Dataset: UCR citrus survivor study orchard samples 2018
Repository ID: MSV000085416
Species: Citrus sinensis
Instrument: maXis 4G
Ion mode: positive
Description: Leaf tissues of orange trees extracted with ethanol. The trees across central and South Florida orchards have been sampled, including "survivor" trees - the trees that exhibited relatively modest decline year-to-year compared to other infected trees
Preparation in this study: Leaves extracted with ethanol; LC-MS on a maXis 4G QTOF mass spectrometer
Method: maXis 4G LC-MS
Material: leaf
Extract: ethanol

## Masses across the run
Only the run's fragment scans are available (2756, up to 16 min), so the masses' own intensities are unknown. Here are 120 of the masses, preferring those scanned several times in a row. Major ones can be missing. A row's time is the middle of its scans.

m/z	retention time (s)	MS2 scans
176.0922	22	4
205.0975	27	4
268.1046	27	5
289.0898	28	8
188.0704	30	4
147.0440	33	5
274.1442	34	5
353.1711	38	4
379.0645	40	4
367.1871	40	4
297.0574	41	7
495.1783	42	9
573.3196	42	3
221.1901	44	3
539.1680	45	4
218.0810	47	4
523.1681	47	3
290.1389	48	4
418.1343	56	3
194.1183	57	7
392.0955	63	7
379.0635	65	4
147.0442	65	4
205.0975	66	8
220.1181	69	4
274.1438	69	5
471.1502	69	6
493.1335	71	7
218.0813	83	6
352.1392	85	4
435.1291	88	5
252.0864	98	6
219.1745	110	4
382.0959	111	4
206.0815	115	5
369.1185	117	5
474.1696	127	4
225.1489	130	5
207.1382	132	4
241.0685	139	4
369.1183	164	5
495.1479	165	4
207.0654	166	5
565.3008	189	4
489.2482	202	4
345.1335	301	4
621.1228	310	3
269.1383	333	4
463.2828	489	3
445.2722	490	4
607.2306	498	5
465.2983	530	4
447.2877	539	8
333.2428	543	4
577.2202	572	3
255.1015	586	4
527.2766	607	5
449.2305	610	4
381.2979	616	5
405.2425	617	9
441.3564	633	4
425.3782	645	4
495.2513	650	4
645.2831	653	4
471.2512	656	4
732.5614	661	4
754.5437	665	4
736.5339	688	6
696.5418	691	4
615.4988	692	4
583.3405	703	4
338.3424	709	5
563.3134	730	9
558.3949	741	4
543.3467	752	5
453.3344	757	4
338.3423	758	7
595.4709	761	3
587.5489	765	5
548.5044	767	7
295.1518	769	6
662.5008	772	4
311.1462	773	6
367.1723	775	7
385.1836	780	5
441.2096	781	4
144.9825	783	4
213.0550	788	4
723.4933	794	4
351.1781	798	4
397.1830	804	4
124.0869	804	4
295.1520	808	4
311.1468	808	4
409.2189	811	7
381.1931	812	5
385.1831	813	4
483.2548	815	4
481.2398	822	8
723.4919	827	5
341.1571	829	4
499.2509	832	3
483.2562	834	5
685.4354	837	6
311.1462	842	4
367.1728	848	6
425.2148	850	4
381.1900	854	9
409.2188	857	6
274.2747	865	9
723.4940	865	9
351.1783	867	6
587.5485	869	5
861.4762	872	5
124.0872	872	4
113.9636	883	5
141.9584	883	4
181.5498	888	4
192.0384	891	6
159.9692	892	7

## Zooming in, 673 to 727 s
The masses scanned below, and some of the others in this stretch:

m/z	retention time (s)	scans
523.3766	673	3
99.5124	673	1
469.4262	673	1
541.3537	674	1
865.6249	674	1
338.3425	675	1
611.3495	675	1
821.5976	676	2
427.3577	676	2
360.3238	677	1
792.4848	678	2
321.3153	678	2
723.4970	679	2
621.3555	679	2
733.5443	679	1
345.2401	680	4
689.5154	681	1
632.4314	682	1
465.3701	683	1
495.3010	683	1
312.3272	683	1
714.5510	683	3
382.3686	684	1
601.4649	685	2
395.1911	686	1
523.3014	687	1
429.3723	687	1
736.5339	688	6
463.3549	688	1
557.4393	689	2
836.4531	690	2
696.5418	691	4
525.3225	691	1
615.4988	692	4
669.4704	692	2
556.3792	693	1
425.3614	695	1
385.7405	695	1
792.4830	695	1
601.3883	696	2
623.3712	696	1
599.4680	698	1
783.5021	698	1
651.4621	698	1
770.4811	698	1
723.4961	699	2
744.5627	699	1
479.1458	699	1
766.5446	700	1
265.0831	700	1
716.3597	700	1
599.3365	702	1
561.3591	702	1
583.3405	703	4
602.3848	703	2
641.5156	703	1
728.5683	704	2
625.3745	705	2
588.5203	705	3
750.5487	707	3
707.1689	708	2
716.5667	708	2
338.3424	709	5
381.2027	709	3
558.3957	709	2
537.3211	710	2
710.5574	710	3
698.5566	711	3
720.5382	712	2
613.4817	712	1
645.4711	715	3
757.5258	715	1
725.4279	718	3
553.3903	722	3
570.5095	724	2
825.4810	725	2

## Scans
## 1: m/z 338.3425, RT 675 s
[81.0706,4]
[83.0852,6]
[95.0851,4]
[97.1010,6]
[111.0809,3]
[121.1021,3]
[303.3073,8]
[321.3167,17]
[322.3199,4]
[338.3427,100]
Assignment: Tentatively the lipid FA 22:1 amide (C22H43NO, [M+H]+). Confidence 0.57.
Assigned peaks:
- 81.0706 C6H9+
- 83.0852 C6H11+
- 95.0851 C7H11+
- 97.1010 C7H13+
- 111.0809 C7H11O+
- 121.1021 C9H13+
- 321.3167 C22H41O+ (NH3 lost)
- 338.3427 precursor

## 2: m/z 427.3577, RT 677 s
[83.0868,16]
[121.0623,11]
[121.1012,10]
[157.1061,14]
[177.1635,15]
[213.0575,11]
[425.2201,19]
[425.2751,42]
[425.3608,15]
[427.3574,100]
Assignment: Fragments with one fitting formula: 121.1012 C9H13+.

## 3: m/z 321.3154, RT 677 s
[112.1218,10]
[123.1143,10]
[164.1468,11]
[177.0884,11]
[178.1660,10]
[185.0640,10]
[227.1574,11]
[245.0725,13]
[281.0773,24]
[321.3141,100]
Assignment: Elutes with scan 1, and the two masses fit one molecule, C22H43NO, as [M+H]+ there and [M+H-NH3]+ here. The ion is then C22H41O+.

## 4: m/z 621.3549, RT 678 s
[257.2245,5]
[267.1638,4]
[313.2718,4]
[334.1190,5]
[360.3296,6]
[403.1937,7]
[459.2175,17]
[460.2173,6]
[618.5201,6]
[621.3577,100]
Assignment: No annotation.

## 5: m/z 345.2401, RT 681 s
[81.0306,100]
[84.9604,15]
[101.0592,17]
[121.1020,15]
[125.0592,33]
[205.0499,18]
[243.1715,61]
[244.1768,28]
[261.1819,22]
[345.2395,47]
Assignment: Ion formula probably C20H34NaO3+. Confidence 0.81.
Assigned peaks:
- 81.0306 C3H6NaO+
- 101.0592 C5H9O2+
- 121.1020 C9H13+
- 125.0592 C7H9O2+
- 243.1715 C15H24NaO+
- 261.1819 C15H26NaO2+ (C5H8O lost)
- 345.2395 precursor

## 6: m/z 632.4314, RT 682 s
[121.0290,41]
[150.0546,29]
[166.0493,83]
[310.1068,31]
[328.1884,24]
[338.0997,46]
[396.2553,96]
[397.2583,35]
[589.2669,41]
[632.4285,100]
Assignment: Tentative formulas, best first: C32H62N3O7S+ 0.10.

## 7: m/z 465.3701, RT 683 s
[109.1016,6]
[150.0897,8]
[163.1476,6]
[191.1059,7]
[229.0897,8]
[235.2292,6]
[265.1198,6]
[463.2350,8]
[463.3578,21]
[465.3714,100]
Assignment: Ion formula probably C30H50NaO2+. This ion alone may not settle the call.

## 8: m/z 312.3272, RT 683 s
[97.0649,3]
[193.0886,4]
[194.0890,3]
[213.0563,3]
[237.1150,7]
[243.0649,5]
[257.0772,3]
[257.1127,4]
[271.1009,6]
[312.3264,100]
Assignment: Ion formula probably C20H42NO+. A better scan would help confirm this.

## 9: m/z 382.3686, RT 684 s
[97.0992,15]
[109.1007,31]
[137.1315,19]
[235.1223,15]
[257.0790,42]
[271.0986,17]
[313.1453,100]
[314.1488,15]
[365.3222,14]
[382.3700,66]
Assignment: Fragments with one fitting formula: 109.1007 C8H13+.

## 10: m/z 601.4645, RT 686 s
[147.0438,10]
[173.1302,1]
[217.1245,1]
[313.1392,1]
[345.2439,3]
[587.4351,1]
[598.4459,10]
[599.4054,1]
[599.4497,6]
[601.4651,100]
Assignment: No annotation.

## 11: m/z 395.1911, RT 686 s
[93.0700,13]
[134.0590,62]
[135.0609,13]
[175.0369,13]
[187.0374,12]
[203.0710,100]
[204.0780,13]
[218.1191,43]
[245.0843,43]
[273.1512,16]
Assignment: Fragments with one fitting formula: 93.0700 C7H9+.

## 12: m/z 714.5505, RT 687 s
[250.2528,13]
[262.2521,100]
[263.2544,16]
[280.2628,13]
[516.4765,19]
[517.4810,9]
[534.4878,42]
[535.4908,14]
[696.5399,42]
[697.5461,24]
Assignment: Tentatively the lipid HexCer 34:2;O3 (C40H75NO9, [M+H]+). Confidence 0.61.
Assigned peaks:
- 250.2528 C17H32N+
- 262.2521 C18H32N+
- 280.2628 C18H34NO+
- 516.4765 C34H62NO2+
- 534.4878 C34H64NO3+
- 696.5399 C40H74NO8+ (H2O lost)
- 697.5461 C40H75NO8+•

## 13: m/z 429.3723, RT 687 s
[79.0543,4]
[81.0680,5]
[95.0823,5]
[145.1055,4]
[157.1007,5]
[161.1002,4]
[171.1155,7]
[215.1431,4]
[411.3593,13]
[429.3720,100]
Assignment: The ion is C29H49O2+.

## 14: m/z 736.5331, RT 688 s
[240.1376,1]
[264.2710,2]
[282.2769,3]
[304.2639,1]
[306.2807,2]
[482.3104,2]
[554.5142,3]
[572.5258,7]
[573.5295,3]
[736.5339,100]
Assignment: Elutes with scan 12, and together they fit one molecule, C40H75NO9, as [M+H]+ there and [M+Na]+ here. So this ion is probably C40H75NNaO9+.
Assigned peaks:
- 240.1376 C16H18NO+
- 304.2639 C20H34NO+
- 306.2807 C20H36NO+
- 554.5142 C34H68NO4+
- 572.5258 C34H70NO5+
- 736.5339 precursor

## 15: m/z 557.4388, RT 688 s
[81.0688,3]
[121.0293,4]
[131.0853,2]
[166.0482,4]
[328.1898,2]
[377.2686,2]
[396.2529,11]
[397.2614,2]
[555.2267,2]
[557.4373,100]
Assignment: Fragments with one fitting formula: 131.0853 C10H11+.

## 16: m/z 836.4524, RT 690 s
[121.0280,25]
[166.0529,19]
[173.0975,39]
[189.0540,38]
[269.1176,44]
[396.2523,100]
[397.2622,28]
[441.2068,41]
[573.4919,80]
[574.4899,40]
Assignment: Unassigned.

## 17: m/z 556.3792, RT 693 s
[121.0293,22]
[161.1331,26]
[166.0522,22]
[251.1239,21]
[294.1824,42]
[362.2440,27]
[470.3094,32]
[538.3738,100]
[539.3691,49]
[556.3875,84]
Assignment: Fragments with one fitting formula: 161.1331 C12H17+.

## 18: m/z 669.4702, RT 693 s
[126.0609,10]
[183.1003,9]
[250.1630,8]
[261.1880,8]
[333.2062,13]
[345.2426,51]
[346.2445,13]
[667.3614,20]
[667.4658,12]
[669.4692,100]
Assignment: Unassigned.

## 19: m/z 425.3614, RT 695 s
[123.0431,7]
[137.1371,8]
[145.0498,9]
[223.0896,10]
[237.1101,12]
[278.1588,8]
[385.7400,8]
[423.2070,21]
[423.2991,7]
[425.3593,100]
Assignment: No annotation.

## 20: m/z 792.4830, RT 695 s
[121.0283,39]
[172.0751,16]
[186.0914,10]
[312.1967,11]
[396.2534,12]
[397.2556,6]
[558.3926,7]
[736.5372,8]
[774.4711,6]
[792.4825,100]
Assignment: Mass differences fit H2O to 774.4711.

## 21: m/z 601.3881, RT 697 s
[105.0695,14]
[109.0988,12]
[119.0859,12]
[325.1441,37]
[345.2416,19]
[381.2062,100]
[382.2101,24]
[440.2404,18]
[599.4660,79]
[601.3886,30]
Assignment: Fragments with one fitting formula: 119.0859 C9H11+, 105.0695 C8H9+.

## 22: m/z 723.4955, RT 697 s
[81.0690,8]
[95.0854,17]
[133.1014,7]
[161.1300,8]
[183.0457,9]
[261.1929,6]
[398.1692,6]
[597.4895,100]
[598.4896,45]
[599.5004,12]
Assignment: C41H72O8P+; most likely C41H71O8P as [M+H]+. No structure assigned. Confidence 0.78. Likely class: Glycerophospholipids.
Chance of each structure for C41H71O8P [M+H]+:
- CCC=CCC=CCC=CCC=CCCCCCCCCC(=O)OC(COC(=O)CCCCCCCC=CCCCC)COP(=O)(O)OCC 10%
- CCC=CCC=CCC=CCCCCCCCC(=O)OC(COC(=O)CCCCCCCC=CCC=CCCCCC)COP(=O)(O)OCC 9%
- CCC=CCC=CCC=CCCCCCCCCCC(=O)OC(COC(=O)CCCCCCCC=CCC=CCCC)COP(=O)(O)OCC 8%
- CCC=CCC=CCC=CCCCCCC(=O)OC(COC(=O)CCCCCCCCCC=CCC=CCCCCC)COP(=O)(O)OCC 8%
- CCC=CCC=CCC=CCC=CCCCCC(=O)OC(COC(=O)CCCCCCCC=CCCCCCCCC)COP(=O)(O)OCC 6%
- other 59%
Assigned peaks:
- 81.0690 C6H9+
- 95.0854 C7H11+
- 133.1014 C10H13+
- 597.4895 C39H65O4+
- 599.5004 C39H67O4+

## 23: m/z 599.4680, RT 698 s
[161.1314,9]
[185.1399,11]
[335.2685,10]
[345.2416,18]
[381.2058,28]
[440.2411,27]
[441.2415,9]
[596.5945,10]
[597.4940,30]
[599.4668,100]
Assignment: Ion formula probably C38H63O5+.

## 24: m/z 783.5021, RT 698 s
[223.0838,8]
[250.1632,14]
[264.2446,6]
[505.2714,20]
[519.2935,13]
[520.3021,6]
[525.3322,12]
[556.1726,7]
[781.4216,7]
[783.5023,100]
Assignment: Ion formula probably C44H72NaO10+. A better scan would help confirm this.

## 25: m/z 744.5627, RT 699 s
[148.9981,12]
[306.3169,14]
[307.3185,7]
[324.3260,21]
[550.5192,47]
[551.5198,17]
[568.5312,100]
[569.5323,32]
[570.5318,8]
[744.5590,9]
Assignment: C41H78NO10+; most likely C41H77NO10 as [M+H]+. No structure assigned. Confidence 0.88. Likely class: Sphingolipids.
Assigned peaks:
- 306.3169 C21H40N+
- 324.3260 C21H42NO+
- 550.5192 C35H68NO3+
- 568.5312 C35H70NO4+
- 744.5590 precursor

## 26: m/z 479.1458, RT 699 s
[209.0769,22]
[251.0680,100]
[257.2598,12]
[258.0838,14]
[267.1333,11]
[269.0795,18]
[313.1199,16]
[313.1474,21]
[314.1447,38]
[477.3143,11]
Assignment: The ion is C28H24NaO6+. A better scan would help confirm this.

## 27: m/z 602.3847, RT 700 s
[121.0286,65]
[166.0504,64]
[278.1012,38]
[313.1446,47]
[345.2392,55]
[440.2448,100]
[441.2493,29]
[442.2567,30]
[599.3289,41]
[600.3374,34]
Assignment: No confident match or formula.

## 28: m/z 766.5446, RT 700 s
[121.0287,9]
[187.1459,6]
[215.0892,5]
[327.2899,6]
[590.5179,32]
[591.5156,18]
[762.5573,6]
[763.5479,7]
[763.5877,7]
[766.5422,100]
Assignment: Appears at about the same time as scan 25, and the two masses fit one molecule, C41H77NO10, as [M+H]+ there and [M+Na]+ here. So this ion is probably C41H77NNaO10+.

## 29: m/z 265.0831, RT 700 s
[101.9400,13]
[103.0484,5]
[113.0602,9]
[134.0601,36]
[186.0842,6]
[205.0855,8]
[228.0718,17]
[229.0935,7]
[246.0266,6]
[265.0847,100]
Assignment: The ion is C15H14NaO3+. This ion alone may not settle the call.

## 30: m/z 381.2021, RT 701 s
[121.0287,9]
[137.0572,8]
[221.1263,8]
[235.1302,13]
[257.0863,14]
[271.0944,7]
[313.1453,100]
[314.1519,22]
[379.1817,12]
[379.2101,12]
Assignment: Ion formula probably C22H30NaO4+. A better scan would help confirm this.

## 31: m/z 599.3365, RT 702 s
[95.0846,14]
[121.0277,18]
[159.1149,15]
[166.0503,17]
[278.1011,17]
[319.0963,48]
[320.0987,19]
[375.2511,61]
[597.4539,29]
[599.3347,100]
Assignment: Unassigned.

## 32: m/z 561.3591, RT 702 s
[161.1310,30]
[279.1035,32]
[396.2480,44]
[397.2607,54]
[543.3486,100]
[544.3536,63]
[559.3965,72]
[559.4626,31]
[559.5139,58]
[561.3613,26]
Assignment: Mass differences fit H2O to 543.3486.

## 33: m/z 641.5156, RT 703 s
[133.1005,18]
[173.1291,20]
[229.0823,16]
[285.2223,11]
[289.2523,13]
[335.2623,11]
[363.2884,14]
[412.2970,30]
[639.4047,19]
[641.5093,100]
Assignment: Fragments with one fitting formula: 133.1005 C10H13+.

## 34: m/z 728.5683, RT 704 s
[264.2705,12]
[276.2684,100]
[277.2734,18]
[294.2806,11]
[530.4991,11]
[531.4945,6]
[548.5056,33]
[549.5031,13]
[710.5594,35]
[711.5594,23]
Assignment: Lipid HexCer 35:2;O3 (C41H77NO9, [M+H]+); chains and positions are not fixed. Confidence 0.95.
Assigned peaks:
- 276.2684 C19H34N+
- 294.2806 C19H36NO+
- 531.4945 C39H63+
- 548.5056 C35H66NO3+
- 549.5031 C39H65O+
- 710.5594 C41H76NO8+ (H2O lost)

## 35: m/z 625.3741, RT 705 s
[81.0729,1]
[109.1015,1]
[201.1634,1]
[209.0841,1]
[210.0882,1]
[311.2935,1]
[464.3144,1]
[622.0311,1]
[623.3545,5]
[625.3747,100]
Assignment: Ion formula probably C37H53O8+.

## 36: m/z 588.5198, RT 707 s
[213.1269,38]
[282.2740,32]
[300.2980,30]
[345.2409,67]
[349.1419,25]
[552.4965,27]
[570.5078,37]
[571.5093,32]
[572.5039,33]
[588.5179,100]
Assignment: Ion formula probably C34H70NO6+.

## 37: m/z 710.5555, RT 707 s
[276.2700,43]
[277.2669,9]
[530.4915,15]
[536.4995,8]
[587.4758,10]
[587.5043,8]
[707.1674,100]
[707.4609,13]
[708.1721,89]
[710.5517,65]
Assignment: Mass differences fit C6H12O6 to 530.4915.

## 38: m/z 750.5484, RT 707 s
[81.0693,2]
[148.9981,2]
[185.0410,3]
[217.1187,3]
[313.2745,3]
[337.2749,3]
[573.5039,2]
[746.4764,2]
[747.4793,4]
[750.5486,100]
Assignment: Comes out with scan 34, and together they fit one molecule, C41H77NO9, as [M+H]+ there and [M+Na]+ here. So this ion is probably C41H77NNaO9+.

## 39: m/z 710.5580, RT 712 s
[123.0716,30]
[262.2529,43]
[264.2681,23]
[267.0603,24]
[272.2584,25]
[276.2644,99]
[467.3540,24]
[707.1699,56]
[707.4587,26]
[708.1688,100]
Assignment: Ion formula probably C41H76NO8+.

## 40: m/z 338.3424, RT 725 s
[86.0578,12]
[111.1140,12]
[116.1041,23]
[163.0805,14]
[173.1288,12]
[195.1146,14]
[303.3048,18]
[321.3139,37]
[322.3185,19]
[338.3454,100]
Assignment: Mass differences fit H2O + NH3 to 303.3048.

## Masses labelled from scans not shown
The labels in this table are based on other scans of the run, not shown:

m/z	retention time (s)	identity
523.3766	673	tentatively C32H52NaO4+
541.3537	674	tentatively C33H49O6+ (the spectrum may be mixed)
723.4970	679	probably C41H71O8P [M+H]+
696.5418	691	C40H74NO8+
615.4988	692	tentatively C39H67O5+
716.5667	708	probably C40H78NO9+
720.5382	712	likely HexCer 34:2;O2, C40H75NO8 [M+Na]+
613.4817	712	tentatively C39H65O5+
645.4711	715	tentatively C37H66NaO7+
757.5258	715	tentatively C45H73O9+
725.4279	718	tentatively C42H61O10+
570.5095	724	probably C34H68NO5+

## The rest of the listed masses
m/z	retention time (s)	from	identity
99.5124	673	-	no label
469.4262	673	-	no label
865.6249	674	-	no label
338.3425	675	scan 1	tentatively FA 22:1 amide, C22H43NO [M+H]+, usually a lab contaminant
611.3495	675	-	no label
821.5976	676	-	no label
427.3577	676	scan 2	no label
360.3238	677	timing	probably [M+Na]+ of the molecule that gives 338.3425 (tentatively FA 22:1 amide), usually a lab contaminant
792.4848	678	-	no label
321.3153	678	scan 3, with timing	probably [M+H-NH3]+ of the molecule that gives 338.3425 (tentatively FA 22:1 amide), usually a lab contaminant
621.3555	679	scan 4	no label
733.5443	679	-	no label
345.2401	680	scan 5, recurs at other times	tentatively C20H34NaO3+ (perhaps background, or a peak's tail)
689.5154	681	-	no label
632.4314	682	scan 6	no label
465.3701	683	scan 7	tentatively C30H50NaO2+
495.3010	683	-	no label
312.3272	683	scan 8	tentatively C20H42NO+
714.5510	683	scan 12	tentatively HexCer 34:2;O3, C40H75NO9 [M+H]+
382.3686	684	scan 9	no label
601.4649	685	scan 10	no label
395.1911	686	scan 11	no label
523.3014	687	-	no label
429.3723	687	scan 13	probably C29H49O2+
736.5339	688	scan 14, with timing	probably [M+Na]+ of the molecule that gives 714.5510 (tentatively HexCer 34:2;O3)
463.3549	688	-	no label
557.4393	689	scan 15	no label
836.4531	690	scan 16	no label
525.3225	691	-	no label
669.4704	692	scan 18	no label
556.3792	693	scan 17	no label
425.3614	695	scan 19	no label
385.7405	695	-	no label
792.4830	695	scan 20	no label
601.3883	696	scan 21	no label
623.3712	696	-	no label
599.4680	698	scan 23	tentatively C38H63O5+
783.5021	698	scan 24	tentatively C44H72NaO10+
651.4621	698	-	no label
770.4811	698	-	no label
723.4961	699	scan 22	probably C41H71O8P [M+H]+
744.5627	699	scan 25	probably C41H77NO10 [M+H]+
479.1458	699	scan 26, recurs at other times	probably C28H24NaO6+ (perhaps background, or a peak's tail)
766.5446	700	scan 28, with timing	probably [M+Na]+ of the molecule that gives 744.5627 (C41H77NO10)
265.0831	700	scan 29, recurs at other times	probably C15H14NaO3+ (perhaps background, or a peak's tail)
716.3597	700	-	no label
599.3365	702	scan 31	no label
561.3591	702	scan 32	no label
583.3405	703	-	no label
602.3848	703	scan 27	no label
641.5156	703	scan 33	no label
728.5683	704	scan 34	HexCer 35:2;O3, C41H77NO9 [M+H]+
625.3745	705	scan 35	tentatively C37H53O8+
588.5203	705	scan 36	tentatively C34H70NO6+
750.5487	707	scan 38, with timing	probably [M+Na]+ of the molecule that gives 728.5683 (HexCer 35:2;O3)
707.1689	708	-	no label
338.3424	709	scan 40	no label
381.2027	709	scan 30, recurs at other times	tentatively C22H30NaO4+ (perhaps background, or a peak's tail)
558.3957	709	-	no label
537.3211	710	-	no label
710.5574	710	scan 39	tentatively C41H76NO8+
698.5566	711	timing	probably [M+H]+ of the molecule that gives 720.5382 (likely HexCer 34:2;O2)
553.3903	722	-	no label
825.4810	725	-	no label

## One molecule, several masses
- At 675 s, 3 masses probably come from one molecule, tentatively FA 22:1 amide (C22H43NO), usually a lab contaminant: 338.3425 [M+H]+, 360.3238 [M+Na]+ and 321.3153 [M+H-NH3]+.
- At 683 s, 2 masses probably come from one molecule, tentatively HexCer 34:2;O3 (C40H75NO9): 714.5510 [M+H]+ and 736.5339 [M+Na]+.
- At 699 s, 2 masses probably come from one molecule, C41H77NO10: 744.5627 [M+H]+ and 766.5446 [M+Na]+.
- At 704 s, 2 masses probably come from one molecule, HexCer 35:2;O3 (C41H77NO9): 728.5683 [M+H]+ and 750.5487 [M+Na]+.
- At 712 s, 2 masses probably come from one molecule, likely HexCer 34:2;O2 (C40H75NO8): 720.5382 [M+Na]+ and 698.5566 [M+H]+.